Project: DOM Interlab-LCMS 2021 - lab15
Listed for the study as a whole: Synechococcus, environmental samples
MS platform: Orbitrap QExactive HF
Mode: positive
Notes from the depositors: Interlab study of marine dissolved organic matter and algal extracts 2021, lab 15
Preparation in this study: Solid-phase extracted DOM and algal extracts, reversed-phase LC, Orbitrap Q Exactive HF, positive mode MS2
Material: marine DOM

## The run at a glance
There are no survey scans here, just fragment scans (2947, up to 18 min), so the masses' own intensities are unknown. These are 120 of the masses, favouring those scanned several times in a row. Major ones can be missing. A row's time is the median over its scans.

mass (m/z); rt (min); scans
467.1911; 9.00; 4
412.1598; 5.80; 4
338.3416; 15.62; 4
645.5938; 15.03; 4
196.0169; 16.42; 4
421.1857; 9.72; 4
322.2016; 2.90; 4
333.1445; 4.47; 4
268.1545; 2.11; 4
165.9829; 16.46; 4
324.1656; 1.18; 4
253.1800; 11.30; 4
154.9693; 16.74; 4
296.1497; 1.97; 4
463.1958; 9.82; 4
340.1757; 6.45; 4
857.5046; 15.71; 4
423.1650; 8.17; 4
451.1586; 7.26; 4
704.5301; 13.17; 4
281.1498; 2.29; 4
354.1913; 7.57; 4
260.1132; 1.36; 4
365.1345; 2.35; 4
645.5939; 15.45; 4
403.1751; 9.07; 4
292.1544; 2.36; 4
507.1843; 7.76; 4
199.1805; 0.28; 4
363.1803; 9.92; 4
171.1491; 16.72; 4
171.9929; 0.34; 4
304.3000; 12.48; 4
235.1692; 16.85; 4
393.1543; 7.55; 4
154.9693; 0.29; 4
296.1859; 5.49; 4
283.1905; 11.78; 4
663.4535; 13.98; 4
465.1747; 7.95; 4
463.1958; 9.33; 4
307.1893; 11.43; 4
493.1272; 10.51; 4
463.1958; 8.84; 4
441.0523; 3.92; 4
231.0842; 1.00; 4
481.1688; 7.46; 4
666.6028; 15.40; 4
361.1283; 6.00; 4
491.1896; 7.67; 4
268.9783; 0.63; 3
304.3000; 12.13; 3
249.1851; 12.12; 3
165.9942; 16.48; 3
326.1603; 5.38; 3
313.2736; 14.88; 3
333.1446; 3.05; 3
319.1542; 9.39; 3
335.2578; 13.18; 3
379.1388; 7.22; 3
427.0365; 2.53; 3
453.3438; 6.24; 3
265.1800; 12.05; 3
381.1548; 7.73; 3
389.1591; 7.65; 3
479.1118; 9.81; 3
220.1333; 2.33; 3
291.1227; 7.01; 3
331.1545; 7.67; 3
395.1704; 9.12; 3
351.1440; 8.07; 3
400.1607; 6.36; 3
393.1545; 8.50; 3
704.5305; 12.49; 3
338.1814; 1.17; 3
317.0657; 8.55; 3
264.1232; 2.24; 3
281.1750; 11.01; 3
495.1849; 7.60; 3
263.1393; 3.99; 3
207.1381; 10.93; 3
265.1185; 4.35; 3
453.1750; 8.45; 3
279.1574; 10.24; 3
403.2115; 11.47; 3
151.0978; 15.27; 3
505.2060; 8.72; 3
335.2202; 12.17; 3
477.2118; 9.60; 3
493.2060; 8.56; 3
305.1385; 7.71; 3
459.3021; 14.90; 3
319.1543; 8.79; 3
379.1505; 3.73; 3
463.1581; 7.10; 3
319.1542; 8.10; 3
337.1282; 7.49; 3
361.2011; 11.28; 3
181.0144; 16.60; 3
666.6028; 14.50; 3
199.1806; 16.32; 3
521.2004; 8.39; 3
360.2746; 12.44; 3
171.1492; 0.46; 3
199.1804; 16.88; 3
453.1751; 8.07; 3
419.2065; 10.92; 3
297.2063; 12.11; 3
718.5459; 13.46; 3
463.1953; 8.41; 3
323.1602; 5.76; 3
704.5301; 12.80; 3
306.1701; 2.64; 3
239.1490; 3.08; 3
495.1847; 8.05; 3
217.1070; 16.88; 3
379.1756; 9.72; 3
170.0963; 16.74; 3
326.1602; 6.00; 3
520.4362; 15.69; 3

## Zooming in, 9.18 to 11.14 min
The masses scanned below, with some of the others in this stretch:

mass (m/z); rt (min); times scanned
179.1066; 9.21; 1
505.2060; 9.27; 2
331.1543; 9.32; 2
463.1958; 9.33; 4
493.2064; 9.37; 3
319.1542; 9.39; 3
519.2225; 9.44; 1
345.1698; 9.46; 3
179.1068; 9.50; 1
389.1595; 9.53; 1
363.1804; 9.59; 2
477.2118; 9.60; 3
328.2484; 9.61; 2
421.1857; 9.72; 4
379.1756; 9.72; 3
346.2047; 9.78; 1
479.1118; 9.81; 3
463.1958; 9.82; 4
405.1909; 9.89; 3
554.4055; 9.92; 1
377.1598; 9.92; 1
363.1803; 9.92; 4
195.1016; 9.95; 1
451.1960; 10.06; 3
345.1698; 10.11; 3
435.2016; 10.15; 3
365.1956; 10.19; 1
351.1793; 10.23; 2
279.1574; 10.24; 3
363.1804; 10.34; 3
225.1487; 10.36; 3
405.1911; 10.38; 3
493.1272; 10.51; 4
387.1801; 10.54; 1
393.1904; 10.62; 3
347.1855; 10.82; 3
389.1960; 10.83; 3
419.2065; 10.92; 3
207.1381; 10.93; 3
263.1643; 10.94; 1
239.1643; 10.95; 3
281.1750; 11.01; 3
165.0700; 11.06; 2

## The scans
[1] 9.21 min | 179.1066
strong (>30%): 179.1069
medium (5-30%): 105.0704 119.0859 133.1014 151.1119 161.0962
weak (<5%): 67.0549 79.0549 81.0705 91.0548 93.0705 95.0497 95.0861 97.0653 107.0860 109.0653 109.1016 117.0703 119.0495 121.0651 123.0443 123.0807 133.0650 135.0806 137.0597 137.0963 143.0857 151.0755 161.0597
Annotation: Composition C11H15O2+; not identified further.
Fragment ions: 179.1069 C11H15O2+ (precursor); 161.0962 C11H13O+ loss of H2O; 151.1119 C10H15O+ loss of CO; 151.0755 C9H11O2+ loss of C2H4; 143.0857 C11H11+ loss of 2 H2O; 137.0963 C9H13O+ loss of C2H2O; 137.0597 C8H9O2+ loss of C3H6; 135.0806 C9H11O+ loss of C2H4O; 133.1014 C10H13+ loss of CH2O2; 133.0650 C9H9O+ loss of C2H6O; 123.0807 C8H11O+ loss of C3H4O; 123.0443 C7H7O2+ loss of C4H8; 119.0859 C9H11+ loss of C2H4O2; 119.0495 C8H7O+ loss of C3H8O; 117.0703 C9H9+ loss of C2H6O2; 109.1016 C8H13+ loss of C3H2O2; 109.0653 C7H9O+ loss of C4H6O; 107.0860 C8H11+ loss of C3H4O2; 105.0704 C8H9+ loss of C3H6O2; 97.0653 C6H9O+ loss of C5H6O; 95.0861 C7H11+ loss of C4H4O2; 95.0497 C6H7O+ loss of C5H8O; 93.0705 C7H9+ loss of C4H6O2; 91.0548 C7H7+ loss of C4H8O2; 81.0705 C6H9+ loss of C5H6O2; 67.0549 C5H7+

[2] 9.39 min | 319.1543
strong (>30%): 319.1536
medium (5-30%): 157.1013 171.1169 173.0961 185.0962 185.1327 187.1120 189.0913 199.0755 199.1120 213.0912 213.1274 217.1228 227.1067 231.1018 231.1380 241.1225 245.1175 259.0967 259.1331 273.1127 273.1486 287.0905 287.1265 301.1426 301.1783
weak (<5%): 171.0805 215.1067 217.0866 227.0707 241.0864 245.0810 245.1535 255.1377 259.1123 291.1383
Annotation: Composition C18H23O5+; not identified further.
Fragment ions: 319.1536 C18H23O5+ (precursor); 273.1486 C17H21O3+ loss of CH2O2; 273.1127 C16H17O4+ loss of C2H6O; 259.1331 C16H19O3+ loss of C2H4O2; 259.0967 C15H15O4+ loss of C3H8O; 245.1535 C16H21O2+ loss of C2H2O3; 245.1175 C15H17O3+ loss of C3H6O2; 245.0810 C14H13O4+ loss of C4H10O; 241.1225 C16H17O2+ loss of C2H6O3; 241.0864 C15H13O3+; 231.1380 C15H19O2+ loss of C3H4O3; 231.1018 C14H15O3+ loss of C4H8O2; 227.1067 C15H15O2+ loss of C3H8O3; 217.1228 C14H17O2+; 217.0866 C13H13O3+; 215.1067 C14H15O2+; 213.1274 C15H17O+; 213.0912 C14H13O2+; 199.1120 C14H15O+; 199.0755 C13H11O2+; 189.0913 C12H13O2+; 187.1120 C13H15O+; 185.1327 C14H17+; 185.0962 C13H13O+; 173.0961 C12H13O+; 171.1169 C13H15+; 171.0805 C12H11O+; 157.1013 C12H13+

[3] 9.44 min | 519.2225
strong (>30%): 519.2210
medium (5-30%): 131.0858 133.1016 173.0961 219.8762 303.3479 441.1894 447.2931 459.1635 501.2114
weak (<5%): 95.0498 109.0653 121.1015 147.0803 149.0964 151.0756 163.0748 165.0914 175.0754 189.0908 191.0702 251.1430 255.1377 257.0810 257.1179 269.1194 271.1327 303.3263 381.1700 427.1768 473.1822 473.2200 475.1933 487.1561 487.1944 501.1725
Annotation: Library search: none. No formula scored well. Losses from the precursor: C2H6O to 473.1822. Fragments with one fitting formula: 149.0964 C10H13O+, 133.1016 C10H13+, 131.0858 C10H11+, 121.1015 C9H13+, 109.0653 C7H9O+, 95.0498 C6H7O+.

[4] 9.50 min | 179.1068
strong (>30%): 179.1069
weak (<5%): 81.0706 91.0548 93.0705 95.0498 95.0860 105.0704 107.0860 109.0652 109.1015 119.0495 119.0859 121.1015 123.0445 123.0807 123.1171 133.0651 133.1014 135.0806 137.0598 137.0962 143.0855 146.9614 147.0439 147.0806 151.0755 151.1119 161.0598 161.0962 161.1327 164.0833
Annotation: Composition C11H15O2+; not identified further.
Fragment ions: 179.1069 C11H15O2+ (precursor); 164.0833 C10H12O2+•; 161.0962 C11H13O+ loss of H2O; 151.1119 C10H15O+ loss of CO; 151.0755 C9H11O2+ loss of C2H4; 147.0806 C10H11O+ loss of CH4O; 143.0855 C11H11+ loss of 2 H2O; 137.0962 C9H13O+ loss of C2H2O; 137.0598 C8H9O2+ loss of C3H6; 135.0806 C9H11O+ loss of C2H4O; 133.1014 C10H13+ loss of CH2O2; 133.0651 C9H9O+ loss of C2H6O; 123.1171 C9H15+ loss of C2O2; 123.0807 C8H11O+ loss of C3H4O; 123.0445 C7H7O2+ loss of C4H8; 121.1015 C9H13+ loss of C2H2O2; 119.0859 C9H11+ loss of C2H4O2; 119.0495 C8H7O+ loss of C3H8O; 109.1015 C8H13+ loss of C3H2O2; 109.0652 C7H9O+ loss of C4H6O; 107.0860 C8H11+ loss of C3H4O2; 105.0704 C8H9+ loss of C3H6O2; 95.0860 C7H11+ loss of C4H4O2; 95.0498 C6H7O+ loss of C5H8O; 93.0705 C7H9+ loss of C4H6O2; 91.0548 C7H7+ loss of C4H8O2; 81.0706 C6H9+ loss of C5H6O2

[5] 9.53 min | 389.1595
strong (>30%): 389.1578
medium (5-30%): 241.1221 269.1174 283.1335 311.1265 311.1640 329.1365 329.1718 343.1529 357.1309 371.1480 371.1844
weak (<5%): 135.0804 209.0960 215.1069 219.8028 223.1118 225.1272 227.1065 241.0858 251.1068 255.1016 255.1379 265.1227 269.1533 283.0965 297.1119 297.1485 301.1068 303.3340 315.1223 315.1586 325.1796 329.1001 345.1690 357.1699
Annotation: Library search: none. No formula scored well. Losses from the precursor: C6H10O5 to 227.1065, C6H12O6 to 209.0960.

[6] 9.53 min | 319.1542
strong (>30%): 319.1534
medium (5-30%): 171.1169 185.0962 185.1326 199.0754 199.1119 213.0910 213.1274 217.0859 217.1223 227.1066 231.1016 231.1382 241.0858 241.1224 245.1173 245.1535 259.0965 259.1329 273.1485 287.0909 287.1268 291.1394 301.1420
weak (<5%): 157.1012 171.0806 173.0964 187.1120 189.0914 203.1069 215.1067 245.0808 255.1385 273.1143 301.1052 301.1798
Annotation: Composition C18H23O5+; not identified further.
Fragment ions: 319.1534 C18H23O5+ (precursor); 273.1485 C17H21O3+ loss of CH2O2; 259.1329 C16H19O3+ loss of C2H4O2; 259.0965 C15H15O4+ loss of C3H8O; 255.1385 C17H19O2+ loss of CH2O2 + H2O; 245.1535 C16H21O2+ loss of C2H2O3; 245.1173 C15H17O3+ loss of C3H6O2; 245.0808 C14H13O4+ loss of C4H10O; 241.1224 C16H17O2+ loss of C2H6O3; 241.0858 C15H13O3+; 231.1382 C15H19O2+ loss of C3H4O3; 231.1016 C14H15O3+ loss of C4H8O2; 227.1066 C15H15O2+ loss of C3H8O3; 217.1223 C14H17O2+; 217.0859 C13H13O3+; 215.1067 C14H15O2+; 213.1274 C15H17O+; 213.0910 C14H13O2+; 203.1069 C13H15O2+; 199.1119 C14H15O+; 199.0754 C13H11O2+; 189.0914 C12H13O2+; 187.1120 C13H15O+; 185.1326 C14H17+; 185.0962 C13H13O+; 173.0964 C12H13O+; 171.1169 C13H15+; 171.0806 C12H11O+; 157.1012 C12H13+

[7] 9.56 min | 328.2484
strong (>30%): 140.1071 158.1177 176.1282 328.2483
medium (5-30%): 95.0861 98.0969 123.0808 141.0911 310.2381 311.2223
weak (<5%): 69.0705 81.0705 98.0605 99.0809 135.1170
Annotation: C18H33NO4, [M+H]+: CC(C)CC1NC(=O)CCCCCCCC(C)OC(=O)CC1O or an isomer (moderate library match).
Fragment ions: 328.2483 C18H34NO4+ (precursor); 310.2381 C18H32NO3+ loss of H2O; 176.1282 C8H18NO3+; 158.1177 C8H16NO2+; 140.1071 C8H14NO+; 135.1170 C10H15+; 123.0808 C8H11O+

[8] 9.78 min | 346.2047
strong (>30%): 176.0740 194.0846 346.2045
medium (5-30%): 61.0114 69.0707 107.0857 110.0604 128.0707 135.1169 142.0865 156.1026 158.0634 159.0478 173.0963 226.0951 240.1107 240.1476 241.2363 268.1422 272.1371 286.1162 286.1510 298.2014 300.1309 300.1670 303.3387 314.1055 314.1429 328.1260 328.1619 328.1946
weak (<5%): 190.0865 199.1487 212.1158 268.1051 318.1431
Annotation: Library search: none. Candidate ion formulas, none certain: C17H32NO4S+ 0.89. If right, neutral C17H31NO4S, [M+H]+. If C17H32NO4S+: fragments: 328.1946 C17H30NO3S+, 298.2014 C16H28NO4+, 199.1487 C15H19+, 194.0846 C7H16NO3S+, 190.0865 C11H12NO2+, 176.0740 C7H14NO2S+, 173.0963 C12H13O+, 159.0478 C7H11O2S+, 158.0634 C7H12NOS+, 156.1026 C8H14NO2+, 142.0865 C7H12NO2+, 135.1169 C10H15+, 128.0707 C6H10NO2+, 110.0604 C6H8NO+, 107.0857 C8H11+, 69.0707 C5H9+, 61.0114 C2H5S+. Losses from the precursor: H2O to 328.1946, CH4S to 298.2014.

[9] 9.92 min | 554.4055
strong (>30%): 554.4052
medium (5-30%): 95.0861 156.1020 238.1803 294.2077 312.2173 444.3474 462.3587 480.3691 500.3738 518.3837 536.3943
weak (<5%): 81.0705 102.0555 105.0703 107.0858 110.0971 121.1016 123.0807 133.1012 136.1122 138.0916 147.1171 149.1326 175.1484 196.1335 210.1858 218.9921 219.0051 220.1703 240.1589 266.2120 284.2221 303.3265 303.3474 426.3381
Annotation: Composition C31H56NO7+; not identified further.
Fragment ions: 554.4052 C31H56NO7+ (precursor); 500.3738 C31H50NO4+ loss of 3 H2O; 480.3691 C28H50NO5+ loss of C3H6O2; 462.3587 C28H48NO4+ loss of C3H8O3; 444.3474 C28H46NO3+; 426.3381 C28H44NO2+; 312.2173 C17H30NO4+; 294.2077 C17H28NO3+; 284.2221 C16H30NO3+; 266.2120 C16H28NO2+; 238.1803 C14H24NO2+; 220.1703 C14H22NO+; 210.1858 C13H24NO+; 196.1335 C11H18NO2+; 175.1484 C13H19+; 156.1020 C8H14NO2+; 149.1326 C11H17+; 147.1171 C11H15+; 138.0916 C8H12NO+; 136.1122 C9H14N+; 133.1012 C10H13+; 123.0807 C8H11O+; 121.1016 C9H13+; 110.0971 C7H12N+; 107.0858 C8H11+; 105.0703 C8H9+; 102.0555 C4H8NO2+; 95.0861 C7H11+; 81.0705 C6H9+

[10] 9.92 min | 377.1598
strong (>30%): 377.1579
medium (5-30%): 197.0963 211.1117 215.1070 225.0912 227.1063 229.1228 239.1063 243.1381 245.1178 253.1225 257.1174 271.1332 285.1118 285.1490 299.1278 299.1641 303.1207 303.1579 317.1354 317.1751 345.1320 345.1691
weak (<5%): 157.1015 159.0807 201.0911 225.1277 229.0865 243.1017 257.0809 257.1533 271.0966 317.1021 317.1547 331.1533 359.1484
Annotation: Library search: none. No formula scored well. Losses from the precursor: C5H8O4 to 245.1178, C6H10O5 to 215.1070, C6H12O6 to 197.0963. Fragments with one fitting formula: 157.1015 C12H13+.

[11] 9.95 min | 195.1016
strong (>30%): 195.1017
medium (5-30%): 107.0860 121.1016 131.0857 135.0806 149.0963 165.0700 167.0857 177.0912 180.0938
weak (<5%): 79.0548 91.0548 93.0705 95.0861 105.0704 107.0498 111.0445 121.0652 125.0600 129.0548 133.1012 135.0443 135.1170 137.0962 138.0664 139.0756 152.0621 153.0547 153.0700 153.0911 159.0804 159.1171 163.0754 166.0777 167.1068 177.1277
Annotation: Composition C11H15O3+; not identified further.
Fragment ions: 195.1017 C11H15O3+ (precursor); 177.0912 C11H13O2+ loss of H2O; 167.1068 C10H15O2+ loss of CO; 163.0754 C10H11O2+ loss of CH4O; 159.0804 C11H11O+ loss of 2 H2O; 153.0911 C9H13O2+ loss of C2H2O; 153.0547 C8H9O3+ loss of C3H6; 149.0963 C10H13O+ loss of CH2O2; 139.0756 C8H11O2+ loss of C3H4O; 137.0962 C9H13O+ loss of C2H2O2; 135.0806 C9H11O+ loss of C2H4O2; 135.0443 C8H7O2+ loss of C3H8O; 133.1012 C10H13+ loss of CH2O3; 131.0857 C10H11+ loss of CH2O2 + H2O; 129.0548 C6H9O3+ loss of C5H6; 125.0600 C7H9O2+ loss of C4H6O; 121.1016 C9H13+ loss of C2H2O3; 121.0652 C8H9O+ loss of C3H6O2; 111.0445 C6H7O2+ loss of C5H8O; 107.0860 C8H11+ loss of C3H4O3; 107.0498 C7H7O+ loss of C4H8O2; 105.0704 C8H9+ loss of C3H6O3; 95.0861 C7H11+; 93.0705 C7H9+; 91.0548 C7H7+; 79.0548 C6H7+

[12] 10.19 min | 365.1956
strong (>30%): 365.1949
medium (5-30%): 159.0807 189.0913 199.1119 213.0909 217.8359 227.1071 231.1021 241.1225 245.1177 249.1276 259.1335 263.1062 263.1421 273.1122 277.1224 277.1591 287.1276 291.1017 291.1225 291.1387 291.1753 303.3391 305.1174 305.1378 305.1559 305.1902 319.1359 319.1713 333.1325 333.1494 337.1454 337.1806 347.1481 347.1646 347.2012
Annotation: Likely metal adduct ion.

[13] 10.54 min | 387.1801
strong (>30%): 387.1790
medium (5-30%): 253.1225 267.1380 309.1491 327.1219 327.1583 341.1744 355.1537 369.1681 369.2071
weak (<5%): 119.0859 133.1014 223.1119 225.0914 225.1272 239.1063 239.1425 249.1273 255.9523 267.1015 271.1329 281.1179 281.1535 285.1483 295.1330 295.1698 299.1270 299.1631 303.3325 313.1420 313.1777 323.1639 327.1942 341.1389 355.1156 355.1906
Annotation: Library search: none. No formula scored well. Losses from the precursor: C2H6O to 341.1389, CH2O2 + H2O to 323.1639, C6H10O5 to 225.1272. Fragments with one fitting formula: 133.1014 C10H13+, 119.0859 C9H11+.

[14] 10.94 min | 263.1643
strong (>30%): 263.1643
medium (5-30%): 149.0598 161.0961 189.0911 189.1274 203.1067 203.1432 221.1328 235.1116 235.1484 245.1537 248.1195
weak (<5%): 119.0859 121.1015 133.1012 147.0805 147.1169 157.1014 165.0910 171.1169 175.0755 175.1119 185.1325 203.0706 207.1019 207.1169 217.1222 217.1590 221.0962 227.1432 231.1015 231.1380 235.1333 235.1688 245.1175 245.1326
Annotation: Ion C16H23O3+, likely [M+H]+ of C16H22O3; structure open.
Fragment ions: 263.1643 C16H23O3+ (precursor); 245.1537 C16H21O2+ loss of H2O; 235.1333 C14H19O3+ loss of C2H4; 231.1380 C15H19O2+ loss of CH4O; 227.1432 C16H19O+ loss of 2 H2O; 217.1590 C15H21O+ loss of CH2O2; 217.1222 C14H17O2+ loss of C2H6O; 207.1019 C12H15O3+ loss of C4H8; 203.1432 C14H19O+ loss of C2H4O2; 203.1067 C13H15O2+ loss of C3H8O; 189.1274 C13H17O+ loss of C3H6O2; 189.0911 C12H13O2+ loss of C4H10O; 185.1325 C14H17+ loss of C2H6O3; 175.1119 C12H15O+ loss of C4H8O2; 175.0755 C11H11O2+ loss of C5H12O; 171.1169 C13H15+ loss of C3H8O3; 165.0910 C10H13O2+ loss of C6H10O; 161.0961 C11H13O+; 157.1014 C12H13+; 149.0598 C9H9O2+; 147.1169 C11H15+; 147.0805 C10H11O+; 133.1012 C10H13+; 121.1015 C9H13+; 119.0859 C9H11+

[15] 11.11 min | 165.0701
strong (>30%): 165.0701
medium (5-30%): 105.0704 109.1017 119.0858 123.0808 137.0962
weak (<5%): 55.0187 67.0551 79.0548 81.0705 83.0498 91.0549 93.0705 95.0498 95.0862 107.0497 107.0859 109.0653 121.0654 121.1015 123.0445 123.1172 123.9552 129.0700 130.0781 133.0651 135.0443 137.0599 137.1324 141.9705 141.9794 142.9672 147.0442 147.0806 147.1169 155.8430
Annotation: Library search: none. No formula scored well. Fragments with one fitting formula: 91.0549 C7H7+. Possible markers: 91.0549 (benzyl or tropylium).

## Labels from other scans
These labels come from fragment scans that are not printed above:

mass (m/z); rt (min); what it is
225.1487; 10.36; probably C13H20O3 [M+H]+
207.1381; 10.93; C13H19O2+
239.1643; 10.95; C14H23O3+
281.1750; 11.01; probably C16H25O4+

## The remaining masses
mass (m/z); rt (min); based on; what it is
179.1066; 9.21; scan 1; C11H15O2+
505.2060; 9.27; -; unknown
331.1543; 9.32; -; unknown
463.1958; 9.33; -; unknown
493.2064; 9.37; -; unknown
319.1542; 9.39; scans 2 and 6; C18H23O5+
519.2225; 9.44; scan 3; unknown
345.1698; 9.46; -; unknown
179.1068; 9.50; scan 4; C11H15O2+
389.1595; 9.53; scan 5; unknown
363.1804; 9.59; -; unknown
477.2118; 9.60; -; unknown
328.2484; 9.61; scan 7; tentatively CC(C)CC1NC(=O)CCCCCCCC(C)OC(=O)CC1O or an isomer, C18H33NO4 [M+H]+
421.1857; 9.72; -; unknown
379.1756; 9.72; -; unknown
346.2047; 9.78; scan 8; unknown
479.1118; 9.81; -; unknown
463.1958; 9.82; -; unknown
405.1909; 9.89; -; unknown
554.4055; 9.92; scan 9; C31H56NO7+
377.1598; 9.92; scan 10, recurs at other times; unknown (perhaps background, or a peak's tail)
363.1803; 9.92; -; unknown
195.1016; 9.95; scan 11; C11H15O3+
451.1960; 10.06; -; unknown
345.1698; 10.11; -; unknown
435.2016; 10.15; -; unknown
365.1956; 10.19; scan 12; probably a metal adduct ion
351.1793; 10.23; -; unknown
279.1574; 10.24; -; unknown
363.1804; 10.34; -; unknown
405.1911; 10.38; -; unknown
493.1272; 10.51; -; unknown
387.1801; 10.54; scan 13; unknown
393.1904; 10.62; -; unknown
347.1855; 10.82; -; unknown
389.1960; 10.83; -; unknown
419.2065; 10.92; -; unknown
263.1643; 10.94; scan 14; probably C16H22O3 [M+H]+, in a PEG-type series, so probably a contaminant
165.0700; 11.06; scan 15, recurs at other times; unknown (perhaps background, or a peak's tail)